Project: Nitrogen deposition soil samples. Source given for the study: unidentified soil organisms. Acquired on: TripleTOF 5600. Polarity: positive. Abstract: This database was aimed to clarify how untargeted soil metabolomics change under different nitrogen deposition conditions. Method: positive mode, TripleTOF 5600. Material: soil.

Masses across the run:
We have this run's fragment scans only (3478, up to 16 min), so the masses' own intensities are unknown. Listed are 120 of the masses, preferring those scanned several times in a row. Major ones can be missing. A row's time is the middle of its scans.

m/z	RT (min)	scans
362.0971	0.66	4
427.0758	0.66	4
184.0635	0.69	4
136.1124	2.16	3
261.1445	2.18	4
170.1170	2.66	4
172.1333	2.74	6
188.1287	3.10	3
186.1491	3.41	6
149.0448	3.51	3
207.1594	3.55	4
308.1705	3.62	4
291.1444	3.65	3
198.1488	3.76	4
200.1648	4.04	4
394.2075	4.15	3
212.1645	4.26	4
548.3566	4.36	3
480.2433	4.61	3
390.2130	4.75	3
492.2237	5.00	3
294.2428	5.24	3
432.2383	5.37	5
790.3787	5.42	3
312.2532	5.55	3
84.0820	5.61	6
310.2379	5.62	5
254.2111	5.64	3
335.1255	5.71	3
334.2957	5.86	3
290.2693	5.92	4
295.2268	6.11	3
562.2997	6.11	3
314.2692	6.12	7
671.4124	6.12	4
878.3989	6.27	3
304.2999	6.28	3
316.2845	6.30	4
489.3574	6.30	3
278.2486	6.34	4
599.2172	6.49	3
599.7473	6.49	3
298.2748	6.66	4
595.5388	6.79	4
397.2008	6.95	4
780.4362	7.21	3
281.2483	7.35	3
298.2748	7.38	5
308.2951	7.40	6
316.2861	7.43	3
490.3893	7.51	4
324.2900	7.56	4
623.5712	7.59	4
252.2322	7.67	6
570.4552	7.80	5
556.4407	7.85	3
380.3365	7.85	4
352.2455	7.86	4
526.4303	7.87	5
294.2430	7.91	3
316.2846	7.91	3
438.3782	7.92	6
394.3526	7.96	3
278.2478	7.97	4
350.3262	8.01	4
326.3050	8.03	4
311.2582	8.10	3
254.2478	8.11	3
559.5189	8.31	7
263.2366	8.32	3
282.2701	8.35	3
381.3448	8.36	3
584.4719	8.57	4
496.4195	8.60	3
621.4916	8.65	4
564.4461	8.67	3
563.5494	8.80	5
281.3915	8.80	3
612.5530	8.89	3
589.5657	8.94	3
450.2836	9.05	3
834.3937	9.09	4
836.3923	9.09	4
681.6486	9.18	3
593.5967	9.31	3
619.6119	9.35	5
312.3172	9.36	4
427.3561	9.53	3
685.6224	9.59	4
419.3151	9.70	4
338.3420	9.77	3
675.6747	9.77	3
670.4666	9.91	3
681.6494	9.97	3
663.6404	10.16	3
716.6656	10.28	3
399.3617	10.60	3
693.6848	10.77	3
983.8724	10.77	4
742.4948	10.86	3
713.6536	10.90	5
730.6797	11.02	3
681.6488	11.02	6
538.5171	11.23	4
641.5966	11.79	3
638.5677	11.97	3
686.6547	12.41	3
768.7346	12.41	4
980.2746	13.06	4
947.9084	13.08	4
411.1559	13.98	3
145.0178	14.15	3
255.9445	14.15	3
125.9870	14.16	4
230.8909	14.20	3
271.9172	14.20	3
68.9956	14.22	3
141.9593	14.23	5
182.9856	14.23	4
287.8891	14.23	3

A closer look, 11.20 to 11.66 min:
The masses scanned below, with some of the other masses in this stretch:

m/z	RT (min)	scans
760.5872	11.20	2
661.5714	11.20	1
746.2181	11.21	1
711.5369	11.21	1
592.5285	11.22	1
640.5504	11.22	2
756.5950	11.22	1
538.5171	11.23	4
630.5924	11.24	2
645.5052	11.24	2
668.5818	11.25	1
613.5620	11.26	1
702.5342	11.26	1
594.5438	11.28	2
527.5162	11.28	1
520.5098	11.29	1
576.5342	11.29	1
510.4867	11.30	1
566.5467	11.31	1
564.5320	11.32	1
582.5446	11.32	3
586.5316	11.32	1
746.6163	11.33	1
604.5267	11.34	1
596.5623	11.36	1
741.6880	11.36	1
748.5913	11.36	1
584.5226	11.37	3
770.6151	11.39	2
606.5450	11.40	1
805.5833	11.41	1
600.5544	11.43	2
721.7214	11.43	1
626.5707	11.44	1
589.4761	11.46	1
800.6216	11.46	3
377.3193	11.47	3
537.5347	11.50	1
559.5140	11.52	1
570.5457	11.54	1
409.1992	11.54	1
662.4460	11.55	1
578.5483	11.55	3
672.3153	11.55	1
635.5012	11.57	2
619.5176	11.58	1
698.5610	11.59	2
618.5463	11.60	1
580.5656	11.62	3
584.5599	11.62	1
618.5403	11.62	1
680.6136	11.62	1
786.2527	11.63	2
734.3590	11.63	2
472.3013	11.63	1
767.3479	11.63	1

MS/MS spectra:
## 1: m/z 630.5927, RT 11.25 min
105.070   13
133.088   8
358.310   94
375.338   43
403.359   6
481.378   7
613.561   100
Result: [M+NH4]+ of C40H72N2O2; a weak lead is CCCCCCCCCCCCCCCC(=O)NCc1cccc(CNC(=O)CCCCCCCCCCCCCCC)c1 or something close to it. Estimated probability 0.68.
Peaks:
  613.561 C40H73N2O2+
  403.359 C27H47O2+
  375.338 C24H43N2O+
  358.310 C24H40NO+
  105.070 C8H9+

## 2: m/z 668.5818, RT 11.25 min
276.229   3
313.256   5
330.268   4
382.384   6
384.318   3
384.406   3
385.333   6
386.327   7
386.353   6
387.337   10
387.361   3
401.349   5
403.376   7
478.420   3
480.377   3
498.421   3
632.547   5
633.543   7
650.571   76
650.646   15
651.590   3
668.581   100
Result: Ion formula probably C40H78NO6+. Estimated probability 0.59.
Peaks:
  668.581 precursor
  650.571 C40H76NO5+
  633.543 C40H73O5+
  403.376 C24H51O4+
  386.327 C22H44NO4+
  385.333 C23H45O4+
  313.256 C22H33O+

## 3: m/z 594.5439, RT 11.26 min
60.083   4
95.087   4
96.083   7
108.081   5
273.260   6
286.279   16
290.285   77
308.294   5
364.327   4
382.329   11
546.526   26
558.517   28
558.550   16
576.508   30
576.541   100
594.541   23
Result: Tentatively the lipid Cer 37:2;O3 (C37H71NO4, [M+H]+). Estimated probability 0.71.
Peaks:
  594.541 precursor
  576.541 C37H70NO3+
  546.526 C36H68NO2+
  382.329 C23H44NO3+
  308.294 C20H38NO+
  290.285 C20H36N+
  273.260 C20H33+
  108.081 C7H10N+

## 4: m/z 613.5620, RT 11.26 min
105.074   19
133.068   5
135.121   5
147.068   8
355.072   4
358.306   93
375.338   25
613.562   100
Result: Appears at about the same time as scan 1, and together they fit one molecule, C40H72N2O2, as [M+NH4]+ there and [M+H]+ here. That would make the ion C40H73N2O2+.

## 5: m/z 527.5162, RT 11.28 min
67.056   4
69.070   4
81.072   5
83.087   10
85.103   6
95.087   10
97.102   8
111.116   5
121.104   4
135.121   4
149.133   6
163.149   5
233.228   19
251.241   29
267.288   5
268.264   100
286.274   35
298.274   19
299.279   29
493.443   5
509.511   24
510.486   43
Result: Ion formula probably C32H67N2O3+. Estimated probability 0.82.
Peaks:
  510.486 C32H64NO3+
  298.274 C18H36NO2+
  286.274 C17H36NO2+
  268.264 C17H34NO+
  233.228 C17H29+
  163.149 C12H19+
  149.133 C11H17+
  111.116 C8H15+
  97.102 C7H13+
  95.087 C7H11+
  83.087 C6H11+
  69.070 C5H9+

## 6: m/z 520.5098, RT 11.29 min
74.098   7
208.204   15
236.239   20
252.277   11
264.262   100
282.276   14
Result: Ion formula C34H66NO2+; adduct and structure open. This scan alone may not settle the call. Some main peaks are unassigned, so the spectrum may be mixed.

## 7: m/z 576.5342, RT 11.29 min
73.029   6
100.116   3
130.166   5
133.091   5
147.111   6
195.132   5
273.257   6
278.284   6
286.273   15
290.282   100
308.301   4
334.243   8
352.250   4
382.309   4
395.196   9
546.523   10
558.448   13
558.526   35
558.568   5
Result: Appears at about the same time as scan 3, and the two masses fit one molecule, C37H71NO4, as [M+H]+ there and [M+H-H2O]+ here. Without that clue: Formula candidates: C37H70NO3+ 0.90. If right, neutral C37H69NO3, [M+H]+. Under C37H70NO3+: assigned product ions: 558.526 C37H68NO2+, 546.523 C36H68NO2+, 290.282 C20H36N+, 286.273 C17H36NO2+, 278.284 C19H36N+, 273.257 C20H33+, 73.029 C3H5O2+. Losses from the precursor: H2O to 558.526, CH2O to 546.523.

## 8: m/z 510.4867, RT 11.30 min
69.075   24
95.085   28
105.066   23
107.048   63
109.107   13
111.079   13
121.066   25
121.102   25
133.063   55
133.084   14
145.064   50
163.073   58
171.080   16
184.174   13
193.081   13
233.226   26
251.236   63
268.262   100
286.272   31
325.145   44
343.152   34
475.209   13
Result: Likely formula C32H63NO3 ([M+H]+, ion C32H64NO3+).

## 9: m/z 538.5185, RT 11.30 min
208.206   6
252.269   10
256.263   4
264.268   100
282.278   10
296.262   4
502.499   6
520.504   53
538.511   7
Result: [M+H]+ of Cer 18:1;O2/16:0, C34H67NO3 (rule-based lipid annotation).
Peaks:
  520.504 C34H66NO2+
  502.499 C34H64NO+
  296.262 C18H34NO2+
  282.278 C18H36NO+
  264.268 C18H34N+
  256.263 C16H34NO+
  252.269 C17H34N+
  208.206 C14H26N+

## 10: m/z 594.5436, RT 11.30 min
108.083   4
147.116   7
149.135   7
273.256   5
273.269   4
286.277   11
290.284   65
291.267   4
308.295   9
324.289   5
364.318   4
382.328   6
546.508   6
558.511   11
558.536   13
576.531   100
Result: Likely the lipid Cer 37:2;O3 (C37H71NO4, [M+H]+). Estimated probability 0.84.
Peaks:
  576.531 C37H70NO3+
  382.328 C23H44NO3+
  364.318 C23H42NO2+
  324.289 C20H38NO2+
  308.295 C20H38NO+
  290.284 C20H36N+
  286.277 C17H36NO2+
  273.256 C20H33+
  147.116 C11H15+

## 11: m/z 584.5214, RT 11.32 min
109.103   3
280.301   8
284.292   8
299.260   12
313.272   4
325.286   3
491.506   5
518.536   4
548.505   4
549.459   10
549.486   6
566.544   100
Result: Ion formula C35H70NO5+; adduct and structure open. Some main peaks are unassigned, so the spectrum may be mixed.

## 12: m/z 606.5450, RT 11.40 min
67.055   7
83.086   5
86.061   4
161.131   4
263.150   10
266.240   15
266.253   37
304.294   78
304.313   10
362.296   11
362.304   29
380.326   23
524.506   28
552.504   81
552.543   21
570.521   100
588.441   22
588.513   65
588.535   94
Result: Ion formula probably C38H72NO4+. Estimated probability 0.70.
Peaks:
  588.535 C38H70NO3+
  570.521 C38H68NO2+
  552.504 C34H66NO4+
  524.506 C33H66NO3+
  362.304 C23H40NO2+
  86.061 C4H8NO+
  83.086 C6H11+
  67.055 C5H7+

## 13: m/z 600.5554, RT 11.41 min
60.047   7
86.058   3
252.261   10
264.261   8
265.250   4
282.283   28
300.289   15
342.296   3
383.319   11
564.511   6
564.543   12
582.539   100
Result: Ion formula probably C36H74NO5+. Another ion of the same compound would help confirm this.

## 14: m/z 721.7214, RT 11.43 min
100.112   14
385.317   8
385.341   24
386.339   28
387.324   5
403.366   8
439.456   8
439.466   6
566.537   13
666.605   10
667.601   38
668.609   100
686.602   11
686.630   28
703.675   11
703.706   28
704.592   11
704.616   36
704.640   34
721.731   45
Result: Losses from the precursor: H2O to 703.706. Low-mass fragments fit 100.112 C6H14N+.

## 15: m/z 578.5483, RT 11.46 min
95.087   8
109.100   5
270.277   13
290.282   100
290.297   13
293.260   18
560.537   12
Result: Tentatively the lipid Cer 37:2;O2 (C37H71NO3, [M+H]+). Estimated probability 0.65.
Peaks:
  560.537 C37H70NO2+
  290.282 C20H36N+
  270.277 C17H36NO+
  109.100 C8H13+

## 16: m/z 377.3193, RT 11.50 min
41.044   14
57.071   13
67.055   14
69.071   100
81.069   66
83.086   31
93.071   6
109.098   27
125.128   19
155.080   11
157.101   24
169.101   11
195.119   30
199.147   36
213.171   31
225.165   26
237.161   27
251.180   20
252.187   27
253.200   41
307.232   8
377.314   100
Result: Low-mass fragments fit 93.071 C7H9+, 83.086 C6H11+, 69.071 C5H9+, 67.055 C5H7+, 57.071 C4H9+.

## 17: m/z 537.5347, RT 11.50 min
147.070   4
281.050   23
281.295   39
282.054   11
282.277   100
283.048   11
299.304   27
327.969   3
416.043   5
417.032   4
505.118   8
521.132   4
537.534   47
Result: [M+H]+ of C34H68N2O2; a weak lead is N-[2-(hexadecanoylamino)ethyl]hexadecanamide, CCCCCCCCCCCCCCCC(=O)NCCNC(=O)CCCCCCCCCCCCCCC or something close to it. Estimated probability 0.69. Likely class: Fatty Acyls.
Peaks:
  537.534 precursor
  299.304 C18H39N2O+
  282.277 C18H36NO+
  281.295 C18H37N2+

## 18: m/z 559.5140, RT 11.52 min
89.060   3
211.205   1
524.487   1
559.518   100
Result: Appears at about the same time as scan 17, and together they fit one molecule, C34H68N2O2, as [M+H]+ there and [M+Na]+ here. [M+Na]+ of C34H68N2O2; a weak lead is N-[2-(hexadecanoylamino)ethyl]hexadecanamide, CCCCCCCCCCCCCCCC(=O)NCCNC(=O)CCCCCCCCCCCCCCC or something close to it. Estimated probability 0.68. Likely class: Fatty Acyls. Another ion of the same compound would help confirm this.
Peaks:
  559.518 precursor
  211.205 C14H27O+

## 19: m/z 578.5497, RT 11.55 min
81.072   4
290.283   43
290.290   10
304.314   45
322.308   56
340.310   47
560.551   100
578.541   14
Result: Ion formula probably C37H72NO3+. This scan alone may not settle the call.

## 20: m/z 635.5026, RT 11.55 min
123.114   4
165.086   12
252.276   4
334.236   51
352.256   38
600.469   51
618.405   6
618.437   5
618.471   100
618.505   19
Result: Formula candidates: C34H71N2O6S+ 0.16. Losses from the precursor: H2O + NH3 to 600.469.

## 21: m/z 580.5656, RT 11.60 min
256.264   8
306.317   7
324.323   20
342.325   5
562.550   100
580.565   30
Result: Ion formula C37H74NO3+; adduct and structure open.

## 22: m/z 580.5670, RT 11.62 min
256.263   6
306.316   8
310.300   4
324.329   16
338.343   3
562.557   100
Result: Tentatively the lipid Cer 37:1;O2 (C37H73NO3, [M+H]+). Estimated probability 0.54.
Peaks:
  562.557 C37H72NO2+
  324.329 C21H42NO+
  306.316 C21H40N+
  256.263 C16H34NO+

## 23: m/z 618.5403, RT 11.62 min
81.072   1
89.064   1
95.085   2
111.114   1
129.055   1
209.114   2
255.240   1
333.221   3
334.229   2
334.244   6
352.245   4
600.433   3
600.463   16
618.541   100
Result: Ion formula C37H73NNaO4+; adduct and structure open. Another ion of the same compound would help confirm this.

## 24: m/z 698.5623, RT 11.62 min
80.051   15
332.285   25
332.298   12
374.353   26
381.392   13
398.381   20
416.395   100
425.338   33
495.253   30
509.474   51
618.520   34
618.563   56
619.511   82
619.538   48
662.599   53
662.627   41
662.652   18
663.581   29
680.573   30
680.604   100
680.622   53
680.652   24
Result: No annotation.

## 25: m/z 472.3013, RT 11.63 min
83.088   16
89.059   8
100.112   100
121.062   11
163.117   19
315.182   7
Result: Low-mass fragments fit 100.112 C6H14N+, 89.059 C4H9O2+.

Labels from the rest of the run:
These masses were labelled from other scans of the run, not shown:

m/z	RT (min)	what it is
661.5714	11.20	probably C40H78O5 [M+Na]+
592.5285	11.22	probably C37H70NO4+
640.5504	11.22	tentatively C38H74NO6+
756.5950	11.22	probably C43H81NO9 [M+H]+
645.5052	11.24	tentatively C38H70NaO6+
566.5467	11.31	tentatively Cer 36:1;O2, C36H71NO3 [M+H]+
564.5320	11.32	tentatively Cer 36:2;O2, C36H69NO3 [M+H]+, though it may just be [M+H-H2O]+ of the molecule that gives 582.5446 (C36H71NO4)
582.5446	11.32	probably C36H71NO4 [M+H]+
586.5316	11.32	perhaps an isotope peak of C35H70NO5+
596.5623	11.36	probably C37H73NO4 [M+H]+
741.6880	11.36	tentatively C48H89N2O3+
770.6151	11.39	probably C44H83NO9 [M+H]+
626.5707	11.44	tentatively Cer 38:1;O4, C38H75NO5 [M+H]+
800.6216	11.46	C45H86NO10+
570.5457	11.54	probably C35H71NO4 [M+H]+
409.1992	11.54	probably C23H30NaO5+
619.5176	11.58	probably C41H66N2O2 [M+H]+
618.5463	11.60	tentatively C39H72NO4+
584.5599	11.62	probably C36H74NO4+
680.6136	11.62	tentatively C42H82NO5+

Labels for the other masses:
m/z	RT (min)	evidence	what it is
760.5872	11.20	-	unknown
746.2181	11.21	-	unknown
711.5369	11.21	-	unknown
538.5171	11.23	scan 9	Cer 18:1;O2/16:0, C34H67NO3 [M+H]+
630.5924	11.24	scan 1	tentatively CCCCCCCCCCCCCCCC(=O)NCc1cccc(CNC(=O)CCCCCCCCCCCCCCC)c1 or an isomer, C40H72N2O2 [M+NH4]+
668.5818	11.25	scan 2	tentatively C40H78NO6+
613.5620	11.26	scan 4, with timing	probably [M+H]+ of the molecule that gives 630.5924 (C40H72N2O2)
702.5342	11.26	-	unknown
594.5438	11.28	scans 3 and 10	likely Cer 37:2;O3, C37H71NO4 [M+H]+
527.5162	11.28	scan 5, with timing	probably [M+NH4]+ of the molecule that gives 510.4867 (C32H63NO3)
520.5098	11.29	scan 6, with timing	probably [M+H-H2O]+ of the molecule that gives 538.5171 (Cer 18:1;O2/16:0)
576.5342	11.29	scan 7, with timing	probably [M+H-H2O]+ of the molecule that gives 594.5438 (likely Cer 37:2;O3)
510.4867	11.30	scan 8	probably C32H63NO3 [M+H]+
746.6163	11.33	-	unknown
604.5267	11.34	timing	probably [M+Na]+ of the molecule that gives 582.5446 (C36H71NO4)
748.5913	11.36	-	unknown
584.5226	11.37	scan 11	probably C35H70NO5+ (the spectrum may be mixed)
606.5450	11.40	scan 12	tentatively C38H72NO4+
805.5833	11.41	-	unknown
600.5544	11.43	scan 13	tentatively C36H74NO5+
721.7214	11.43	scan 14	unknown
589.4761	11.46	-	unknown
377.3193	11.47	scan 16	unknown
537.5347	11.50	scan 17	tentatively N-[2-(hexadecanoylamino)ethyl]hexadecanamide or an isomer, C34H68N2O2 [M+H]+, usually a lab contaminant
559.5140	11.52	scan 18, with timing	probably [M+Na]+ of the molecule that gives 537.5347 (tentatively N-[2-(hexadecanoylamino)ethyl]hexadecanamide or an isomer), usually a lab contaminant
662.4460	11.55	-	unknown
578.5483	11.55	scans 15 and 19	tentatively Cer 37:2;O2, C37H71NO3 [M+H]+
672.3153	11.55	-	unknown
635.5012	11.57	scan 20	unknown
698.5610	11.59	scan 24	unknown
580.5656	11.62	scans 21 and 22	tentatively Cer 37:1;O2, C37H73NO3 [M+H]+
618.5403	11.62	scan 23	probably C37H73NNaO4+
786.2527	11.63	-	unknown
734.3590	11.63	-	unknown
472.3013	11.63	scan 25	unknown
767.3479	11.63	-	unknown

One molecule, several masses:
- At 11.23 min, 2 masses probably come from one molecule, Cer 18:1;O2/16:0 (C34H67NO3): 538.5171 [M+H]+ and 520.5098 [M+H-H2O]+.
- At 11.24 min, 2 masses probably come from one molecule, tentatively CCCCCCCCCCCCCCCC(=O)NCc1cccc(CNC(=O)CCCCCCCCCCCCCCC)c1 or an isomer (C40H72N2O2): 630.5924 [M+NH4]+ and 613.5620 [M+H]+.
- At 11.28 min, 2 masses probably come from one molecule, likely Cer 37:2;O3 (C37H71NO4): 594.5438 [M+H]+ and 576.5342 [M+H-H2O]+.
- At 11.30 min, 2 masses probably come from one molecule, C32H63NO3: 510.4867 [M+H]+ and 527.5162 [M+NH4]+.
- At 11.32 min, 2 masses probably come from one molecule, C36H71NO4: 582.5446 [M+H]+ and 604.5267 [M+Na]+.
- At 11.50 min, 2 masses probably come from one molecule, tentatively N-[2-(hexadecanoylamino)ethyl]hexadecanamide or an isomer (C34H68N2O2), usually a lab contaminant: 537.5347 [M+H]+ and 559.5140 [M+Na]+.